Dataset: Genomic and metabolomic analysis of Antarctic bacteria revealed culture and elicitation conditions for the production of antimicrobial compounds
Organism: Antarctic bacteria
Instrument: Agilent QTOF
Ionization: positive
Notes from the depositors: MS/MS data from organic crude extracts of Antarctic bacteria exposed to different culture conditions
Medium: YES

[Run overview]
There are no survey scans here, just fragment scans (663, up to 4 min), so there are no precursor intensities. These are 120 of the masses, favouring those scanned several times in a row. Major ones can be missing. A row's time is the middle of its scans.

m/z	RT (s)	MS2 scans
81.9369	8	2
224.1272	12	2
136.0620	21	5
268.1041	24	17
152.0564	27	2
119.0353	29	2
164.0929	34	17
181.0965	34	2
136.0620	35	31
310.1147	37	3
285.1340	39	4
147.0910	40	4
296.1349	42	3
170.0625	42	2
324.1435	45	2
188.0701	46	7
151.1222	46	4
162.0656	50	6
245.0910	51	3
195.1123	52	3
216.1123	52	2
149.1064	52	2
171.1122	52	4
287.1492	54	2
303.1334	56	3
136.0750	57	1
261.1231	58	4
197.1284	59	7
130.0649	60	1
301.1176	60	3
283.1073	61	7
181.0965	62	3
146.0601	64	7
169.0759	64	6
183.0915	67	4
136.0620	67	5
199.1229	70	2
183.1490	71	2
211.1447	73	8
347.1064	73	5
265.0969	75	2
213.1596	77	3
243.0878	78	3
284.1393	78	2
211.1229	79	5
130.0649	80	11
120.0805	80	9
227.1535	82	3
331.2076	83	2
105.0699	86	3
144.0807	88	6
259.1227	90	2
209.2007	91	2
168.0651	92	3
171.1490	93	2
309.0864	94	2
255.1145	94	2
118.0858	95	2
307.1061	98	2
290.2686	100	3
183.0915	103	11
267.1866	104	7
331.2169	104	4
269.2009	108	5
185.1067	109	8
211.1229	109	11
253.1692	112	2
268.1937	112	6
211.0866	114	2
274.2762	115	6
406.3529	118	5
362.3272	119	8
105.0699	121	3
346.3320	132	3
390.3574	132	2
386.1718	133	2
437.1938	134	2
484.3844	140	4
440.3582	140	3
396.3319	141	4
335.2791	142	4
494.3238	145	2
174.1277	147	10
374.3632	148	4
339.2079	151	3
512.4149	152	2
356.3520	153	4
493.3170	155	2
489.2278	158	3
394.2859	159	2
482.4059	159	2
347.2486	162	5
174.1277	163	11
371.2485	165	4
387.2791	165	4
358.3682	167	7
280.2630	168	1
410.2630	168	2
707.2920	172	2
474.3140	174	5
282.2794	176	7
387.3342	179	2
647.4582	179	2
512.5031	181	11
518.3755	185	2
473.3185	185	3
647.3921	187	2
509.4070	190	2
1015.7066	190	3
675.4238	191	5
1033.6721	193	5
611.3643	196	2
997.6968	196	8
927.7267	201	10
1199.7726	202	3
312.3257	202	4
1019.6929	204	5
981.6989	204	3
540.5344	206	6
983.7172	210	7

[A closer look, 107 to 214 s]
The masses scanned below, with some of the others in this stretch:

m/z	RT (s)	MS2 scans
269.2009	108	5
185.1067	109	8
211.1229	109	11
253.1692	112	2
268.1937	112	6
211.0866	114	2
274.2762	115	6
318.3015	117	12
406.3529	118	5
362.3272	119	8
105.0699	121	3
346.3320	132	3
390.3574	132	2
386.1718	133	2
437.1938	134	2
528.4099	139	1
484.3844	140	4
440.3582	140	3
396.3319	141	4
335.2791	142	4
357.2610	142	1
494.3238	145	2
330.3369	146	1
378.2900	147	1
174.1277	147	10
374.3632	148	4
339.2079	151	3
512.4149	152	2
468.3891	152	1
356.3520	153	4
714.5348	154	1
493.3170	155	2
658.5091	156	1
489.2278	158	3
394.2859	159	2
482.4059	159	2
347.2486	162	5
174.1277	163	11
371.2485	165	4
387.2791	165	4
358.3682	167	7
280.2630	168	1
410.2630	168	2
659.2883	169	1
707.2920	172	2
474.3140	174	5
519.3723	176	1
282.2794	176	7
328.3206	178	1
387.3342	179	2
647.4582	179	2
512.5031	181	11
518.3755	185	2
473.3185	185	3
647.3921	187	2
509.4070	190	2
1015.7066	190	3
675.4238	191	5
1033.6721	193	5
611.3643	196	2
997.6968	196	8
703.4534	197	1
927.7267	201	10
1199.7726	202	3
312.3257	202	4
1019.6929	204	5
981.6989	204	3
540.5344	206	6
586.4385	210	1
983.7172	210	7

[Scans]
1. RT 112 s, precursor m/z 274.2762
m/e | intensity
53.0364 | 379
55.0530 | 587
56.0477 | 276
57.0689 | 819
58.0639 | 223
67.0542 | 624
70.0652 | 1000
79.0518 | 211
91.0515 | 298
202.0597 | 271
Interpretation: Low-mass fragments fit 70.0652 C4H8N+, 67.0542 C5H7+, 58.0639 C3H8N+, 57.0689 C4H9+, 56.0477 C3H6N+, 55.0530 C4H7+.

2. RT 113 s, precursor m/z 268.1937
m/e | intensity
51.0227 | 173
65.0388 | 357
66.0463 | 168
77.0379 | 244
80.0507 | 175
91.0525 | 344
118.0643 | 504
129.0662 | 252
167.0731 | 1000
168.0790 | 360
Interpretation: Low-mass fragments fit 80.0507 C5H6N+, 65.0388 C5H5+.

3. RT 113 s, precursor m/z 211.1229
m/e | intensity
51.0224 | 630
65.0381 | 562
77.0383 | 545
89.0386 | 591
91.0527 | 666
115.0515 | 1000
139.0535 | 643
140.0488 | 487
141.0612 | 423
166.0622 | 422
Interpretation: Ion C14H15N2+, likely [M+H]+ of C14H14N2; structure open. A better scan would help confirm this.
Structure candidates for C14H14N2 [M+H]+, most likely first: N,N-diphenylaziridin-1-amine, c1ccc(N(c2ccccc2)N2CC2)cc1: 0.06; 2-ethenyl-1,1-diphenylhydrazine, C=CNN(c1ccccc1)c1ccccc1: 0.04; other: 0.90
Peak assignments: 51.0224 C4H3+ (C10H12N2 lost); 65.0381 C5H5+ (C9H10N2 lost); 77.0383 C6H5+ (C8H10N2 lost); 89.0386 C7H5+ (C7H10N2 lost); 91.0527 C7H7+ (C7H8N2 lost); 139.0535 C11H7+ (C3H8N2 lost); 140.0488 C10H6N+ (C4H9N lost)

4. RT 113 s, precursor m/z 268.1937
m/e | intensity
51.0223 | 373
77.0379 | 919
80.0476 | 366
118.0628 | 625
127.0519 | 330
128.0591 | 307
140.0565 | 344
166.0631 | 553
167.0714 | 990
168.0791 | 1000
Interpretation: No annotation.

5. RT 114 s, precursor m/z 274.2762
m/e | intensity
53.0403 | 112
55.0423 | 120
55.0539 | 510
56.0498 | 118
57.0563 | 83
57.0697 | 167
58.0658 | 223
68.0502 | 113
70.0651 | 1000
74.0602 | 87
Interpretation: Likely Lauryldiethanolamine, CCCCCCCCCCCCN(CCO)CCO or a close isomer (C16H35NO2, [M+H]+).
Peak assignments: 55.0539 C4H7+; 56.0498 C3H6N+; 57.0697 C4H9+; 58.0658 C3H8N+; 68.0502 C4H6N+; 70.0651 C4H8N+; 74.0602 C3H8NO+

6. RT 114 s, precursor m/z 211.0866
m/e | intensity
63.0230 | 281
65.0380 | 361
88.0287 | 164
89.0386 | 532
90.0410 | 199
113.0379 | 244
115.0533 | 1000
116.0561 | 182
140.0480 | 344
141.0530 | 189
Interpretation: Ion C13H11N2O+, likely [M+H]+ of C13H10N2O; structure open.
Peak assignments: 63.0230 C5H3+ (C8H8N2O lost); 65.0380 C5H5+ (C8H6N2O lost); 89.0386 C7H5+ (C6H6N2O lost); 113.0379 C9H5+ (C4H6N2O lost); 115.0533 C9H7+ (C4H4N2O lost); 140.0480 C10H6N+ (C3H5NO lost)

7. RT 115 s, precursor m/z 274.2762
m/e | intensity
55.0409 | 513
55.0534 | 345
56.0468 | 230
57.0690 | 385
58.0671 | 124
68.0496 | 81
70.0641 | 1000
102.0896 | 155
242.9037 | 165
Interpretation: Likely Lauryldiethanolamine, CCCCCCCCCCCCN(CCO)CCO or a close isomer (C16H35NO2, [M+H]+). Class: Organonitrogen compounds.
Peak assignments: 55.0534 C4H7+; 57.0690 C4H9+; 68.0496 C4H6N+; 70.0641 C4H8N+; 102.0896 C5H12NO+ (C11H24O lost)

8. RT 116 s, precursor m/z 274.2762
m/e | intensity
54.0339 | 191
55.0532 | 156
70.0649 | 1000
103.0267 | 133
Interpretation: Low-mass fragments fit 70.0649 C4H8N+, 55.0532 C4H7+, 54.0339 C3H4N+.

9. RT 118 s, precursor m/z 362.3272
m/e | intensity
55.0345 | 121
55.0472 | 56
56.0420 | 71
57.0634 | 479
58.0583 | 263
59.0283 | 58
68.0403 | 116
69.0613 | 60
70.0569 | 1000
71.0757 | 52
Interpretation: The ion is C20H44NO4+. A better scan would help confirm this. Much of the strong signal is not assigned to this ion.

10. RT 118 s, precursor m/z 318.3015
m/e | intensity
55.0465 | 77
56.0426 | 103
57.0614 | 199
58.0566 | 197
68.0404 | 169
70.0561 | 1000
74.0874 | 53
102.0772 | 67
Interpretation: Ion formula probably C18H40NO3+. A better scan would help confirm this. Much of the strong signal is not assigned to this ion.

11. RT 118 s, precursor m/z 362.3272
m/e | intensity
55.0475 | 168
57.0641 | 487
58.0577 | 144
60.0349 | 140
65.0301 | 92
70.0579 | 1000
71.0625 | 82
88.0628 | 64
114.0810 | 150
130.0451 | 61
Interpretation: Ion formula probably C20H44NO4+. A better scan would help confirm this. Much of the strong signal is not assigned to this ion.

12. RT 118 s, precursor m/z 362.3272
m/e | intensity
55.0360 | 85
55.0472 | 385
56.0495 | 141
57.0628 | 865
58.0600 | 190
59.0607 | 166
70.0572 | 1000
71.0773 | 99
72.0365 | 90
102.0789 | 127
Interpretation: Ion formula probably C20H44NO4+. A better scan would help confirm this. Much of the strong signal is not assigned to this ion.

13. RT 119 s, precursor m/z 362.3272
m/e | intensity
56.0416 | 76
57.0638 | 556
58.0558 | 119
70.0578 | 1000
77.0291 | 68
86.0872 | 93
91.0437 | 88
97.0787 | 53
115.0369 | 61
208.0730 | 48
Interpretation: Ion formula probably C20H44NO4+. A better scan would help confirm this. Much of the strong signal is not assigned to this ion.

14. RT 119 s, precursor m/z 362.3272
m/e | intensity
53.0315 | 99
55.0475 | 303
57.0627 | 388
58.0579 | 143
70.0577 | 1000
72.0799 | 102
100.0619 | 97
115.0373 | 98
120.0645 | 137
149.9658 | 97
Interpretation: Ion formula probably C20H44NO4+. A better scan would help confirm this. Much of the strong signal is not assigned to this ion.

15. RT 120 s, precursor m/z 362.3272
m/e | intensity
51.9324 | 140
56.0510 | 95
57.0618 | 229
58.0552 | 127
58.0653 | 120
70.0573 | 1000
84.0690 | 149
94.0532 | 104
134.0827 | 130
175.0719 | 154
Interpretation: Ion formula probably C20H44NO4+. A better scan would help confirm this. Much of the strong signal is not assigned to this ion.

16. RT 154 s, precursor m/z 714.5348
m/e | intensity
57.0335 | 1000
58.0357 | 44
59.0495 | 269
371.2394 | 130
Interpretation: Low-mass fragments fit 59.0495 C3H7O+, 57.0335 C3H5O+.

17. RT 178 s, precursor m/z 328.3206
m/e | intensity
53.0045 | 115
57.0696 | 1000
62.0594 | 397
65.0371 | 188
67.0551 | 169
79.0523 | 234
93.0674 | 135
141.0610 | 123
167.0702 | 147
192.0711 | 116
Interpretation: [M+H]+ of C20H41NO2; a weak lead is NAE 18:0, CCCCCCCCCCCCCCCCCC(=O)NCCO or something close to it.
Structure candidates for C20H41NO2 [M+H]+, most likely first: NAE 18:0, CCCCCCCCCCCCCCCCCC(=O)NCCO: 0.39; other: 0.61
Peak assignments: 57.0696 C4H9+; 62.0594 C2H8NO+; 65.0371 C5H5+; 67.0551 C5H7+

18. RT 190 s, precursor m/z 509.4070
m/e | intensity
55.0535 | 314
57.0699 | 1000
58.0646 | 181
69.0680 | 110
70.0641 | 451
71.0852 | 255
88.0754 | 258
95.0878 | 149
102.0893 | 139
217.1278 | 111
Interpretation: Low-mass fragments fit 88.0754 C4H10NO+, 71.0852 C5H11+, 70.0641 C4H8N+, 69.0680 C5H9+, 58.0646 C3H8N+, 57.0699 C4H9+, 55.0535 C4H7+.

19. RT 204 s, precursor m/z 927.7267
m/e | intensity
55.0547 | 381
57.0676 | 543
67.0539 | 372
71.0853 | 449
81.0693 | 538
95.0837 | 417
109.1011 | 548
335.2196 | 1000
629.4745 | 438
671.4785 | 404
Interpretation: Ion formula probably C55H100NaO9+.
Peak assignments: 55.0547 C4H7+; 67.0539 C5H7+; 71.0853 C5H11+; 81.0693 C6H9+; 109.1011 C8H13+; 671.4785 C39H68NaO7+

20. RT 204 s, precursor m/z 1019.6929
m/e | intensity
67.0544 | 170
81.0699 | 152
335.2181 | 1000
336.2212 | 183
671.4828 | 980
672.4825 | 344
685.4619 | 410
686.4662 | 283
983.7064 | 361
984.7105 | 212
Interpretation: Low-mass fragments fit 81.0699 C6H9+, 67.0544 C5H7+.

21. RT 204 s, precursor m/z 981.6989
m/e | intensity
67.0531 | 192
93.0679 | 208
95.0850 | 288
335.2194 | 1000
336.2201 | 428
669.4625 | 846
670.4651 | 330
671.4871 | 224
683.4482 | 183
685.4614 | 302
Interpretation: Ion formula probably C57H98NaO11+.
Peak assignments: 95.0850 C7H11+; 669.4625 C39H66NaO7+

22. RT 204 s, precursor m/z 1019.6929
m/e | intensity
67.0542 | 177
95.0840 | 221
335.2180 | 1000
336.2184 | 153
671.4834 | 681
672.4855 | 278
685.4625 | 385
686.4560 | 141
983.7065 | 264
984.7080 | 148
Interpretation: Low-mass fragments fit 67.0542 C5H7+.

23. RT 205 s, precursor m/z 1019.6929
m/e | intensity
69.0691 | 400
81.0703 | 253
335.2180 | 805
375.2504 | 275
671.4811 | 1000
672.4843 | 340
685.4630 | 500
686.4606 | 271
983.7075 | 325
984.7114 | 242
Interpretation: Low-mass fragments fit 81.0703 C6H9+, 69.0691 C5H9+.

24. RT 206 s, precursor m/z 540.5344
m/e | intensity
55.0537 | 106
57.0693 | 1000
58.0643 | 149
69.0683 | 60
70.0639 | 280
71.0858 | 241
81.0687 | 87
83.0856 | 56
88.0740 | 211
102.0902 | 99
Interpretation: Tentative formulas, best first: C34H70NO3+, score 0.77. The first would be C34H69NO3 as [M+H]+. If C34H70NO3+: peaks explained: 102.0902 C5H12NO+, 88.0740 C4H10NO+, 83.0856 C6H11+, 81.0687 C6H9+, 71.0858 C5H11+, 70.0639 C4H8N+, 69.0683 C5H9+, 58.0643 C3H8N+, 57.0693 C4H9+, 55.0537 C4H7+.

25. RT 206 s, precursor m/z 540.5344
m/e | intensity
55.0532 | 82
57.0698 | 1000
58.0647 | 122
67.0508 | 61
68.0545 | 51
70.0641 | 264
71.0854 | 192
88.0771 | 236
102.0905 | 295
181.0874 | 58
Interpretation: Tentative formulas, best first: C34H70NO3+, score 0.56. The first would be C34H69NO3 as [M+H]+. If C34H70NO3+: assigned ions: 102.0905 C5H12NO+, 71.0854 C5H11+, 70.0641 C4H8N+, 58.0647 C3H8N+, 57.0698 C4H9+, 55.0532 C4H7+.

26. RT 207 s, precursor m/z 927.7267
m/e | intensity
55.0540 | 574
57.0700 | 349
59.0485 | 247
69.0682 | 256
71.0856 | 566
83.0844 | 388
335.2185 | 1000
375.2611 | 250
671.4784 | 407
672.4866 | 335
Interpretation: Ion formula probably C57H99O9+.
Peak assignments: 55.0540 C4H7+; 57.0700 C4H9+; 59.0485 C3H7O+; 69.0682 C5H9+; 71.0856 C5H11+; 83.0844 C6H11+; 335.2185 C20H31O4+

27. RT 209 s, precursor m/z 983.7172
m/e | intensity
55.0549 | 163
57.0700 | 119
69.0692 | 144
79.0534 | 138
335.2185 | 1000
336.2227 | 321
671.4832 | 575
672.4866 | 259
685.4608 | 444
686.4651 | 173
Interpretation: Ion C57H100NaO11+, likely [M+Na]+ of C57H100O11; structure open.
Peak assignments: 55.0549 C4H7+; 57.0700 C4H9+; 69.0692 C5H9+; 79.0534 C6H7+

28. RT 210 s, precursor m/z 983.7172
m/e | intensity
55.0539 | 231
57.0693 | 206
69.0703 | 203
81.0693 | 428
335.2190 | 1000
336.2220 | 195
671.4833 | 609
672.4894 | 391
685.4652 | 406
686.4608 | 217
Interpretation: Ion C57H100NaO11+, likely [M+Na]+ of C57H100O11; structure open. Class: Glycerolipids.
Peak assignments: 55.0539 C4H7+; 57.0693 C4H9+; 69.0703 C5H9+; 81.0693 C6H9+

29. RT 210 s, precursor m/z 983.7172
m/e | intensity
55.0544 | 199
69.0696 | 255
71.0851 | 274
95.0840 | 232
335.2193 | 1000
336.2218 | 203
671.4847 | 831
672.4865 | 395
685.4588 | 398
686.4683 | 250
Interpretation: Ion C57H100NaO11+, likely [M+Na]+ of C57H100O11; structure open. Class: Glycerolipids.
Peak assignments: 55.0544 C4H7+; 69.0696 C5H9+; 71.0851 C5H11+

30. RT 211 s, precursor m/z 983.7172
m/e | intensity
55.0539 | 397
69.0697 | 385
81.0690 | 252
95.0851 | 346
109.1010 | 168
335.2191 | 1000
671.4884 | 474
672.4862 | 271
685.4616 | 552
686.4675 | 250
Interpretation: Ion C57H100NaO11+, likely [M+Na]+ of C57H100O11; structure open. Class: Glycerolipids.
Peak assignments: 55.0539 C4H7+; 69.0697 C5H9+; 81.0690 C6H9+; 95.0851 C7H11+; 109.1010 C8H13+

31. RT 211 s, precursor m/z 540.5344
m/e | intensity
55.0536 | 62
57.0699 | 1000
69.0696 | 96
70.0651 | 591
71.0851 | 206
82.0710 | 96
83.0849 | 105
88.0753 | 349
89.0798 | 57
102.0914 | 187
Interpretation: Tentative formulas, best first: C34H70NO3+, score 0.70. The first would be C34H69NO3 as [M+H]+. If C34H70NO3+: fragments: 102.0914 C5H12NO+, 88.0753 C4H10NO+, 83.0849 C6H11+, 71.0851 C5H11+, 70.0651 C4H8N+, 69.0696 C5H9+, 57.0699 C4H9+, 55.0536 C4H7+.

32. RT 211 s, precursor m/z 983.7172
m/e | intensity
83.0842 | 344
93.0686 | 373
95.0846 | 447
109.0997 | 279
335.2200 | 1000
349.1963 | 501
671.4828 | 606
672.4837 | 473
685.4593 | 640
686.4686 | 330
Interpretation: Ion formula probably C57H100NaO11+.
Peak assignments: 83.0842 C6H11+; 95.0846 C7H11+

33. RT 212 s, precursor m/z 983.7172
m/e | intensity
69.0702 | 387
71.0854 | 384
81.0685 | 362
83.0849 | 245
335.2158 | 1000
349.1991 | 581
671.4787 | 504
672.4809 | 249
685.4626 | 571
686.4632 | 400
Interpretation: Ion formula probably C57H100NaO11+.
Peak assignments: 69.0702 C5H9+; 71.0854 C5H11+; 83.0849 C6H11+; 335.2158 C18H32NaO4+; 671.4787 C39H68NaO7+

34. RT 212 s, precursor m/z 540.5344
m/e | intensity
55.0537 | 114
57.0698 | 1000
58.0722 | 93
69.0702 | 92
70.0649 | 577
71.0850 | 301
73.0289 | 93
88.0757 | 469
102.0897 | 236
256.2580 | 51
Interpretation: Tentative formulas, best first: C34H70NO3+, score 0.71. The first would be C34H69NO3 as [M+H]+. If C34H70NO3+: assigned product ions: 102.0897 C5H12NO+, 88.0757 C4H10NO+, 73.0289 C3H5O2+, 71.0850 C5H11+, 70.0649 C4H8N+, 69.0702 C5H9+, 57.0698 C4H9+, 55.0537 C4H7+.

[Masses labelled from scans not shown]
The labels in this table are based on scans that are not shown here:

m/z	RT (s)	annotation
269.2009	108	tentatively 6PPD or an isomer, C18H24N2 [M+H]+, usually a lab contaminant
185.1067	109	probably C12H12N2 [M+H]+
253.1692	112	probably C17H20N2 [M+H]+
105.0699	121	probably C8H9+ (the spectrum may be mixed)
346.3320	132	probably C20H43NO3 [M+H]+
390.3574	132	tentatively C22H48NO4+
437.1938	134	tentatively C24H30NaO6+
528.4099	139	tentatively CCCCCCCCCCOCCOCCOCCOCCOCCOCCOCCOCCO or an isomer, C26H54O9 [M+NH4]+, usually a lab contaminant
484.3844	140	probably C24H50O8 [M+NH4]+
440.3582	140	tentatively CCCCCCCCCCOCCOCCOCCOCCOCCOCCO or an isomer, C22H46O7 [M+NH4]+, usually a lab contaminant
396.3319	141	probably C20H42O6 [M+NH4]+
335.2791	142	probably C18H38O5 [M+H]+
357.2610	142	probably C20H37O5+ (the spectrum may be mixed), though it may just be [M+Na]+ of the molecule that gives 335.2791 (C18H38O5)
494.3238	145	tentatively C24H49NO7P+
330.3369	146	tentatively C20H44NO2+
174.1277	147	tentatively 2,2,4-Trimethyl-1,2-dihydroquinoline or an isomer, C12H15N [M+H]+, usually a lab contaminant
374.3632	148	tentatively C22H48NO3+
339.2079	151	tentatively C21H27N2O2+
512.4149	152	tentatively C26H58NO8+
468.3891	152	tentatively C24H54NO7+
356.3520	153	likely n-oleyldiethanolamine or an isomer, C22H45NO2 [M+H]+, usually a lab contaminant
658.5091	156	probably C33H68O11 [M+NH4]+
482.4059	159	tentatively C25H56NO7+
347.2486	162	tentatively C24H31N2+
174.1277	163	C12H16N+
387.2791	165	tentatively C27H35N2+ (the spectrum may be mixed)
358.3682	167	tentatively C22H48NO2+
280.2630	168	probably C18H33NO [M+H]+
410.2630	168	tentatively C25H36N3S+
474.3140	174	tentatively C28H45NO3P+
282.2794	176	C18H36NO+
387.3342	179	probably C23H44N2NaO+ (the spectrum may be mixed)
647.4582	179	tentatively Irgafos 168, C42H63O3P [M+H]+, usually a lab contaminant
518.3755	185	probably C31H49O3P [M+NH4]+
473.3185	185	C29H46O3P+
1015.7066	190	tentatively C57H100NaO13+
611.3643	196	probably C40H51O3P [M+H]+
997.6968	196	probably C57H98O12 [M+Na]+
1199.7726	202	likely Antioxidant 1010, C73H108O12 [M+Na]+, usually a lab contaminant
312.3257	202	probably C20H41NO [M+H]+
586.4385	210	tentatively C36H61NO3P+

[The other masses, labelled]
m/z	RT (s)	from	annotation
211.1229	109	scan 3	probably C14H14N2 [M+H]+
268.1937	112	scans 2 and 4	unknown
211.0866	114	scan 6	probably C13H10N2O [M+H]+
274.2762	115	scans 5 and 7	likely Lauryldiethanolamine or an isomer, C16H35NO2 [M+H]+, usually a lab contaminant
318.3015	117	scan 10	tentatively C18H40NO3+ (the spectrum may be mixed)
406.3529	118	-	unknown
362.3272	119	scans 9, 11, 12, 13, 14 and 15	probably C20H44NO4+ (the spectrum may be mixed)
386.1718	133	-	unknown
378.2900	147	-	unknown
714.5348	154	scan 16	unknown
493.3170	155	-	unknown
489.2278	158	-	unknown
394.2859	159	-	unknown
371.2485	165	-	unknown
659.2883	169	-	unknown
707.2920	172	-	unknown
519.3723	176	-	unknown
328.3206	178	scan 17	tentatively NAE 18:0 or an isomer, C20H41NO2 [M+H]+
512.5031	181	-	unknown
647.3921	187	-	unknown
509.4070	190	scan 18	unknown
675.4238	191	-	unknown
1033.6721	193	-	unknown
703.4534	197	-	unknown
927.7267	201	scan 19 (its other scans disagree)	tentatively C55H100NaO9+
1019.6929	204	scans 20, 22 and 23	unknown
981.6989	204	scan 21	tentatively C57H98NaO11+
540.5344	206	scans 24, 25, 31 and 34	unknown
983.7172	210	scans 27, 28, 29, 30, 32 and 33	probably C57H100O11 [M+Na]+